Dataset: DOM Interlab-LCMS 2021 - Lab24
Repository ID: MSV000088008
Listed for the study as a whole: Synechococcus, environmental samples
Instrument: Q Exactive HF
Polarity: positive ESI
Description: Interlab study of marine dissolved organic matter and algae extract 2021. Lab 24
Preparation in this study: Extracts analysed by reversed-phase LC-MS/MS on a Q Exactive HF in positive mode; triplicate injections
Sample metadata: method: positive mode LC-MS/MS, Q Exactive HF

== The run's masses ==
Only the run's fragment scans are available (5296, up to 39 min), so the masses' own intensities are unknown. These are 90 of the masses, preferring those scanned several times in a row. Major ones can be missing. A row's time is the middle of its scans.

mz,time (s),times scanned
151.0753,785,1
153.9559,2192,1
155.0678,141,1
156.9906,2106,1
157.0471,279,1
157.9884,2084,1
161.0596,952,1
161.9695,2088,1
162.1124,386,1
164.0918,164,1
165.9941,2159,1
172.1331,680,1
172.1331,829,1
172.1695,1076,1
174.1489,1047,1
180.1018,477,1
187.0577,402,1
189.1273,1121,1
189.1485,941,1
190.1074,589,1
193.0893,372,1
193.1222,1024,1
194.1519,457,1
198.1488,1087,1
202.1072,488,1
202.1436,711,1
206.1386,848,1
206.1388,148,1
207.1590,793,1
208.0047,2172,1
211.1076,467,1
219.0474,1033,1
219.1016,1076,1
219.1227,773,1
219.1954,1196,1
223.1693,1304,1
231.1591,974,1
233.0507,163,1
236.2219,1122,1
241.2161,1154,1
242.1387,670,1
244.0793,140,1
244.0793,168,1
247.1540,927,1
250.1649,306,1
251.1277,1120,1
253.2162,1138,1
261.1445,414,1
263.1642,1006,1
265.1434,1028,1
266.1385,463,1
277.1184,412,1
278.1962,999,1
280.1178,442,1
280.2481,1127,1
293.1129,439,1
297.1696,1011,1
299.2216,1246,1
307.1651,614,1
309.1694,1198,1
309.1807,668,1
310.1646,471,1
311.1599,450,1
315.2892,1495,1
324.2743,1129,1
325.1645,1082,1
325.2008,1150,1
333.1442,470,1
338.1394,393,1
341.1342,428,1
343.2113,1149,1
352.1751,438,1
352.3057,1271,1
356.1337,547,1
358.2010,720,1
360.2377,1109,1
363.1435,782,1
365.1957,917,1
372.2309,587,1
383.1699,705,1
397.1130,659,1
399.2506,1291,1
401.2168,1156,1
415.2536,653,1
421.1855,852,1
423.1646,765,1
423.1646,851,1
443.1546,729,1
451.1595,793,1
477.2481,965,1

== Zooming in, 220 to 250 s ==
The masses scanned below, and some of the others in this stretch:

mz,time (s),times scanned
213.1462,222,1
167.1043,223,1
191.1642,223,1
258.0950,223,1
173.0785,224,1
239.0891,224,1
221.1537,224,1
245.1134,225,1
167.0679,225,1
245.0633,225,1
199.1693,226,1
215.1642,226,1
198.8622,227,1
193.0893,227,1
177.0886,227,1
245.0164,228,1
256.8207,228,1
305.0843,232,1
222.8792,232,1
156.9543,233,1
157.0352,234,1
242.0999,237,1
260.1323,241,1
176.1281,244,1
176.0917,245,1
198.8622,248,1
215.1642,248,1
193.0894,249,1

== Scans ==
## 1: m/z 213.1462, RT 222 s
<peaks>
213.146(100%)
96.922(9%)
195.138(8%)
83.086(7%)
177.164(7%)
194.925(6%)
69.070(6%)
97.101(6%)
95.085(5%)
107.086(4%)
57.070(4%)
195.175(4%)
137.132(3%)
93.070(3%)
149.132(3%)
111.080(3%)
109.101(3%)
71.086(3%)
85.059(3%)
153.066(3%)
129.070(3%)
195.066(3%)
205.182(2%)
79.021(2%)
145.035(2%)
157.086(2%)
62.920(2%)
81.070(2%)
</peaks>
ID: Ion formula C10H22NaO3+; adduct and structure open. Another ion of the same compound would help confirm this.

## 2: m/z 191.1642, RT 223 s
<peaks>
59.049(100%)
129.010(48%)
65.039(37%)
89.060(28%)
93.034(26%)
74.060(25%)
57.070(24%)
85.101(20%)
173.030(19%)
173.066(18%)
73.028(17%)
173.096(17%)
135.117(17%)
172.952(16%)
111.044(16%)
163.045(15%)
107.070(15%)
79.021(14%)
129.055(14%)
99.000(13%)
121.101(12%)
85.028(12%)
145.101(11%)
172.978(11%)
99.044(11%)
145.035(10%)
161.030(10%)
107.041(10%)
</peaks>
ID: Ion C10H23O3+, likely [M+H]+ of C10H22O3; structure open.

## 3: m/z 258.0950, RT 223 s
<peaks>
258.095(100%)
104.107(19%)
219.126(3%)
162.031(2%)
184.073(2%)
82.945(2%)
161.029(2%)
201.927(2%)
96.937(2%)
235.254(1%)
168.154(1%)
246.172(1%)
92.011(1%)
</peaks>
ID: Tentative composition C9H17NNaO6+. Another ion of the same compound would help confirm this. Estimated probability 0.85.
Peak formulas, by exact mass: 258.095: C9H17NNaO6+ precursor; 104.107: C5H14NO+; 92.011: C3H3NNaO+

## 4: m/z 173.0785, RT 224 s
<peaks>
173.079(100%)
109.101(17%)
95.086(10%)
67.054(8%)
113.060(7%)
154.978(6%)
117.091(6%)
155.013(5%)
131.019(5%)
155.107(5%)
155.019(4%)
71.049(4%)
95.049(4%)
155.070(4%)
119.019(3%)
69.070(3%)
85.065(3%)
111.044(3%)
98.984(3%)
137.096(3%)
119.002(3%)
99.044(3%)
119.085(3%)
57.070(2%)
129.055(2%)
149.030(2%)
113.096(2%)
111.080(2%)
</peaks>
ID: Ion C6H14NaO4+, likely [M+Na]+ of C6H14O4; structure open.

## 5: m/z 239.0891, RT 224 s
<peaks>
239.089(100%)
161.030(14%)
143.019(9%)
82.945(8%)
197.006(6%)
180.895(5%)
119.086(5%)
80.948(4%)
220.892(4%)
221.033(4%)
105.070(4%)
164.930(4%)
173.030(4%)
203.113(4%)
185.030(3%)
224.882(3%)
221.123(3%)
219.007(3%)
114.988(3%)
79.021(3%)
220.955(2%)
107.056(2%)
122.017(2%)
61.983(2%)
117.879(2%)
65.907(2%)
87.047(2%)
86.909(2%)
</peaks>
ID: Tentative composition C10H16NaO5+. Another ion of the same compound would help confirm this.

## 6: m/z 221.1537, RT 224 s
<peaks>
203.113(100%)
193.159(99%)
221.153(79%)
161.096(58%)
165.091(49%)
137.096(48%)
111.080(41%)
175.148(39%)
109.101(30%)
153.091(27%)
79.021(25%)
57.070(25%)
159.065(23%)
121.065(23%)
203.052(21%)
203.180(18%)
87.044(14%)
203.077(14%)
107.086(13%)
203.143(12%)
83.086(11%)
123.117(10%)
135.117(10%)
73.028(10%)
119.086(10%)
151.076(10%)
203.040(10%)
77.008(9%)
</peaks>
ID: Ion C14H21O2+, likely [M+H]+ of C14H20O2; structure open. Estimated probability 0.78.
Ranked candidates for C14H20O2 [M+H]+: 2,6-Di-tert-butyl-1,4-benzoquinone, CC(C)(C)C1=CC(=O)C=C(C(C)(C)C)C1=O: 6%; 3,5-Di-tert-butyl-o-benzoquinone, CC(C)(C)C1=CC(=O)C(=O)C(C(C)(C)C)=C1: 6%; other: 88%
Peak formulas, by exact mass: 221.153: C14H21O2+ precursor; 203.143: C14H19O+ (H2O lost); 193.159: C13H21O+ (CO lost); 175.148: C13H19+ (CH2O2 lost); 165.091: C10H13O2+ (C4H8 lost); 161.096: C11H13O+ (C3H8O lost); 153.091: C9H13O2+ (C5H8 lost); 151.076: C9H11O2+ (C5H10 lost); 137.096: C9H13O+ (C5H8O lost); 135.117: C10H15+ (C4H6O2 lost); 123.117: C9H15+ (C5H6O2 lost); 121.065: C8H9O+; 119.086: C9H11+; 111.080: C7H11O+; 109.101: C8H13+; 107.086: C8H11+; 87.044: C4H7O2+; 83.086: C6H11+; 73.028: C3H5O2+; 57.070: C4H9+

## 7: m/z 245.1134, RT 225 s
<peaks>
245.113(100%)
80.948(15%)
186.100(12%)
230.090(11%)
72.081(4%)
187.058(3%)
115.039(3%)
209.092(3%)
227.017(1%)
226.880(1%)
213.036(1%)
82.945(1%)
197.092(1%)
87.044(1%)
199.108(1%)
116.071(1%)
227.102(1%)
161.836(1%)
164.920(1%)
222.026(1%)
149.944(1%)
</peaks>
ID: Ion formula C10H17N2O5+; adduct and structure open. Estimated probability 0.99. Likely class: Carboxylic acids and derivatives.
Peak formulas, by exact mass: 245.113: C10H17N2O5+ precursor; 230.090: C9H14N2O5+•; 227.102: C10H15N2O4+ (H2O lost); 209.092: C10H13N2O3+ (2 H2O lost); 199.108: C9H15N2O3+ (CH2O2 lost); 197.092: C9H13N2O3+ (CH4O2 lost); 116.071: C5H10NO2+; 115.039: C5H7O3+; 87.044: C4H7O2+; 72.081: C4H10N+

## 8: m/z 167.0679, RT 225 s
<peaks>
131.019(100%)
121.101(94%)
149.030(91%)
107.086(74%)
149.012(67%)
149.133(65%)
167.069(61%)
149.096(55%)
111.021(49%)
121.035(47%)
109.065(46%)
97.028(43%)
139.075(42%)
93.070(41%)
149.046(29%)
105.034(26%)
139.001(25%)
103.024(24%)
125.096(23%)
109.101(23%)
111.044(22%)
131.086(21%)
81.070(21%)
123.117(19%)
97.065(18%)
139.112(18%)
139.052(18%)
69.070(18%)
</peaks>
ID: Small ions: 111.044 C6H7O2+, 97.065 C6H9O+, 97.028 C5H5O2+, 81.070 C6H9+, 69.070 C5H9+.

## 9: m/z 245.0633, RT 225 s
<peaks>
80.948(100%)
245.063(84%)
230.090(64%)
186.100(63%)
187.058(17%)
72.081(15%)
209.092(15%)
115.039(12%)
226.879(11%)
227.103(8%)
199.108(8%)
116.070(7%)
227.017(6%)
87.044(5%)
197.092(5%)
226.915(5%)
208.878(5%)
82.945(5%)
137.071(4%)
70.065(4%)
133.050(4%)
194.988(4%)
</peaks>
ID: Small ions: 115.039 C5H7O3+, 87.044 C4H7O2+.

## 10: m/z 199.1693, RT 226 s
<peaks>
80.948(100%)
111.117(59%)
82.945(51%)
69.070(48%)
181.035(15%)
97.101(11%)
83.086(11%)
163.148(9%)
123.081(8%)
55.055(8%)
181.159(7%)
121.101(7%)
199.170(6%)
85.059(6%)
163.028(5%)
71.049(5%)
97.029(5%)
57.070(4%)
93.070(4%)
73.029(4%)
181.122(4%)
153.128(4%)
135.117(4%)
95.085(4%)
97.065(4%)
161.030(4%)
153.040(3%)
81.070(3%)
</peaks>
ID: Ion formula C12H23O2+; adduct and structure open.

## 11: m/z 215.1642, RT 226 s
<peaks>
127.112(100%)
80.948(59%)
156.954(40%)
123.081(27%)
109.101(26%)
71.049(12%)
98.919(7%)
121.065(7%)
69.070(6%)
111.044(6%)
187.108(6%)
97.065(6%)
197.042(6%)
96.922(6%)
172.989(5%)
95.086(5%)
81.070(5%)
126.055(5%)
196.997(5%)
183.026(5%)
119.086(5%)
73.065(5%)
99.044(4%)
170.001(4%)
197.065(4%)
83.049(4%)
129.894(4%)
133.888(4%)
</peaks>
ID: Tentative composition C12H23O3+. Estimated probability 0.59.
Peak formulas, by exact mass: 127.112: C8H15O+ (C4H8O2 lost); 119.086: C9H11+; 111.044: C6H7O2+; 109.101: C8H13+; 99.044: C5H7O2+; 97.065: C6H9O+; 95.086: C7H11+; 83.049: C5H7O+; 81.070: C6H9+; 73.065: C4H9O+; 71.049: C4H7O+; 69.070: C5H9+

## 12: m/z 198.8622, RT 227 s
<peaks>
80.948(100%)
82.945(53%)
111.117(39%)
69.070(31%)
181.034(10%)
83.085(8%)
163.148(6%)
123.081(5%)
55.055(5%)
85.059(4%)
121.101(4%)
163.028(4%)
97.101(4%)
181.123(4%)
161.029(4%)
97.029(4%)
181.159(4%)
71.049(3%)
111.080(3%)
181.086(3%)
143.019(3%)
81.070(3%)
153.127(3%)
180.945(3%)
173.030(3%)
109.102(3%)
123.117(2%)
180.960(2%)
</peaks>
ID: Unassigned.

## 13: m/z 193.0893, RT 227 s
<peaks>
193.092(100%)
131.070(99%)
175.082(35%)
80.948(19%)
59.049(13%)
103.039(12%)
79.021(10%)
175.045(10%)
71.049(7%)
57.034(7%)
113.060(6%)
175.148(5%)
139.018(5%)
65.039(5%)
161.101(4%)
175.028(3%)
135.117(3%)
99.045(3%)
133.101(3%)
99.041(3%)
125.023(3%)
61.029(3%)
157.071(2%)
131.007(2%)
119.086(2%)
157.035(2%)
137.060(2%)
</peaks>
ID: Small ions: 131.070 C6H11O3+, 103.039 C4H7O3+, 71.049 C4H7O+, 59.049 C3H7O+, 57.034 C3H5O+.

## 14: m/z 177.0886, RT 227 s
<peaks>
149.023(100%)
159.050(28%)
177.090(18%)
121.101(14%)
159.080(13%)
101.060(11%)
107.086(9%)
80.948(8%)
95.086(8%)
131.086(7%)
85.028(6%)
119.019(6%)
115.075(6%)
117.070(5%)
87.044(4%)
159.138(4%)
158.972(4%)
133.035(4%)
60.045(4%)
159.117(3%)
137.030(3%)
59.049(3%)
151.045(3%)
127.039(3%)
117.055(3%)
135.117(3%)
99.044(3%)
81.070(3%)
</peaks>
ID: Ion formula C9H14NaO2+; adduct and structure open. Another ion of the same compound would help confirm this.

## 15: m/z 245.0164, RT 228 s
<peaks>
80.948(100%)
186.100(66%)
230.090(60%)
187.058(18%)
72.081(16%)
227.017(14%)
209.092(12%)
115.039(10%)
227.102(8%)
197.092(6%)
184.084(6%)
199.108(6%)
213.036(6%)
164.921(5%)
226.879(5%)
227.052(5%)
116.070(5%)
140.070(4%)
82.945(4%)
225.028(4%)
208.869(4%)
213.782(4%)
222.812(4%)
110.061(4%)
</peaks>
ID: No confident match or formula.

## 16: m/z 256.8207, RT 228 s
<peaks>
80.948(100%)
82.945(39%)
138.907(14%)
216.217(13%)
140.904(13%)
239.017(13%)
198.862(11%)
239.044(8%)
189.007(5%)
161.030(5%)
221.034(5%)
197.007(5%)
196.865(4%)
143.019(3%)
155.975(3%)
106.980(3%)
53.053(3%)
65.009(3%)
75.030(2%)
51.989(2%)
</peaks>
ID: Reads as inorganic or metal-containing ion. Estimated probability 0.80.

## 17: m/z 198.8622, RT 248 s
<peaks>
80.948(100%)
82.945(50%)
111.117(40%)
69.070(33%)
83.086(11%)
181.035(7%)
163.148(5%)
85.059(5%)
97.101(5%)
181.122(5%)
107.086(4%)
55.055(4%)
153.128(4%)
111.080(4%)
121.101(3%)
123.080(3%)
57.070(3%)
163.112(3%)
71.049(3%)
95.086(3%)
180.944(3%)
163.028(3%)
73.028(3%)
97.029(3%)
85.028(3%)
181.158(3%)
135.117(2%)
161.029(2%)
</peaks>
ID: Not annotated.

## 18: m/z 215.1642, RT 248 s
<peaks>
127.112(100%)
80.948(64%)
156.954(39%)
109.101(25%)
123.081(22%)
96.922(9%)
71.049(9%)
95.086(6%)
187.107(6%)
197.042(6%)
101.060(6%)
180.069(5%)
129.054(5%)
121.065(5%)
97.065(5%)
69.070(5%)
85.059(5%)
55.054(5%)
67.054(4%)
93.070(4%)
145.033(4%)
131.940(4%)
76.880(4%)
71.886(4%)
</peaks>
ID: Tentative composition C12H23O3+. Estimated probability 0.59.
Peak formulas, by exact mass: 129.054: C6H9O3+ (C6H14 lost); 127.112: C8H15O+ (C4H8O2 lost); 109.101: C8H13+; 101.060: C5H9O2+; 97.065: C6H9O+; 95.086: C7H11+; 93.070: C7H9+; 71.049: C4H7O+; 69.070: C5H9+; 67.054: C5H7+; 55.054: C4H7+

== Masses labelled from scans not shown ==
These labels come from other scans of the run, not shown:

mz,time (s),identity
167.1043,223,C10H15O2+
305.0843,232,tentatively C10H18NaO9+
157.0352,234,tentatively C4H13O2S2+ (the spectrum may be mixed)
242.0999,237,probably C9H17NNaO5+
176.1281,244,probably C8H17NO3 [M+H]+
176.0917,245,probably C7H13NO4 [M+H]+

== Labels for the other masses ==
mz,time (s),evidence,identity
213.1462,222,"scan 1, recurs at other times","probably C10H22NaO3+ (perhaps background, or a peak's tail)"
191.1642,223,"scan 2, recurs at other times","probably C10H22O3 [M+H]+ (perhaps background, or a peak's tail)"
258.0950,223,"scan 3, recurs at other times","tentatively C9H17NNaO6+ (perhaps background, or a peak's tail)"
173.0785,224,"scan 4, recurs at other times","probably C6H14O4 [M+Na]+ (perhaps background, or a peak's tail)"
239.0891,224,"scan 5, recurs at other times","tentatively C10H16NaO5+ (perhaps background, or a peak's tail)"
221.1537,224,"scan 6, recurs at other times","probably C14H20O2 [M+H]+ (perhaps background, or a peak's tail)"
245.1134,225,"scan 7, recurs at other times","C10H17N2O5+ (perhaps background, or a peak's tail)"
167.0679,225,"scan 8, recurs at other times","unassigned (perhaps background, or a peak's tail)"
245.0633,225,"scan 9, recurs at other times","unassigned (perhaps background, or a peak's tail)"
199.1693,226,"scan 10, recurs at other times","probably C12H23O2+ (perhaps background, or a peak's tail)"
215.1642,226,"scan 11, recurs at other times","tentatively C12H23O3+ (perhaps background, or a peak's tail)"
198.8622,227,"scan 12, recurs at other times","unassigned (perhaps background, or a peak's tail)"
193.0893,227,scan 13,unassigned
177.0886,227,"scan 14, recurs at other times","probably C9H14NaO2+ (perhaps background, or a peak's tail)"
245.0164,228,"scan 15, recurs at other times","unassigned (perhaps background, or a peak's tail)"
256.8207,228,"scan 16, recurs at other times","probably an inorganic or metal-containing ion (perhaps background, or a peak's tail)"
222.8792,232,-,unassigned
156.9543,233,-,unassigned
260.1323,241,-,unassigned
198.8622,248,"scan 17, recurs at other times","unassigned (perhaps background, or a peak's tail)"
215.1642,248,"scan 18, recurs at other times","tentatively C12H23O3+ (perhaps background, or a peak's tail)"
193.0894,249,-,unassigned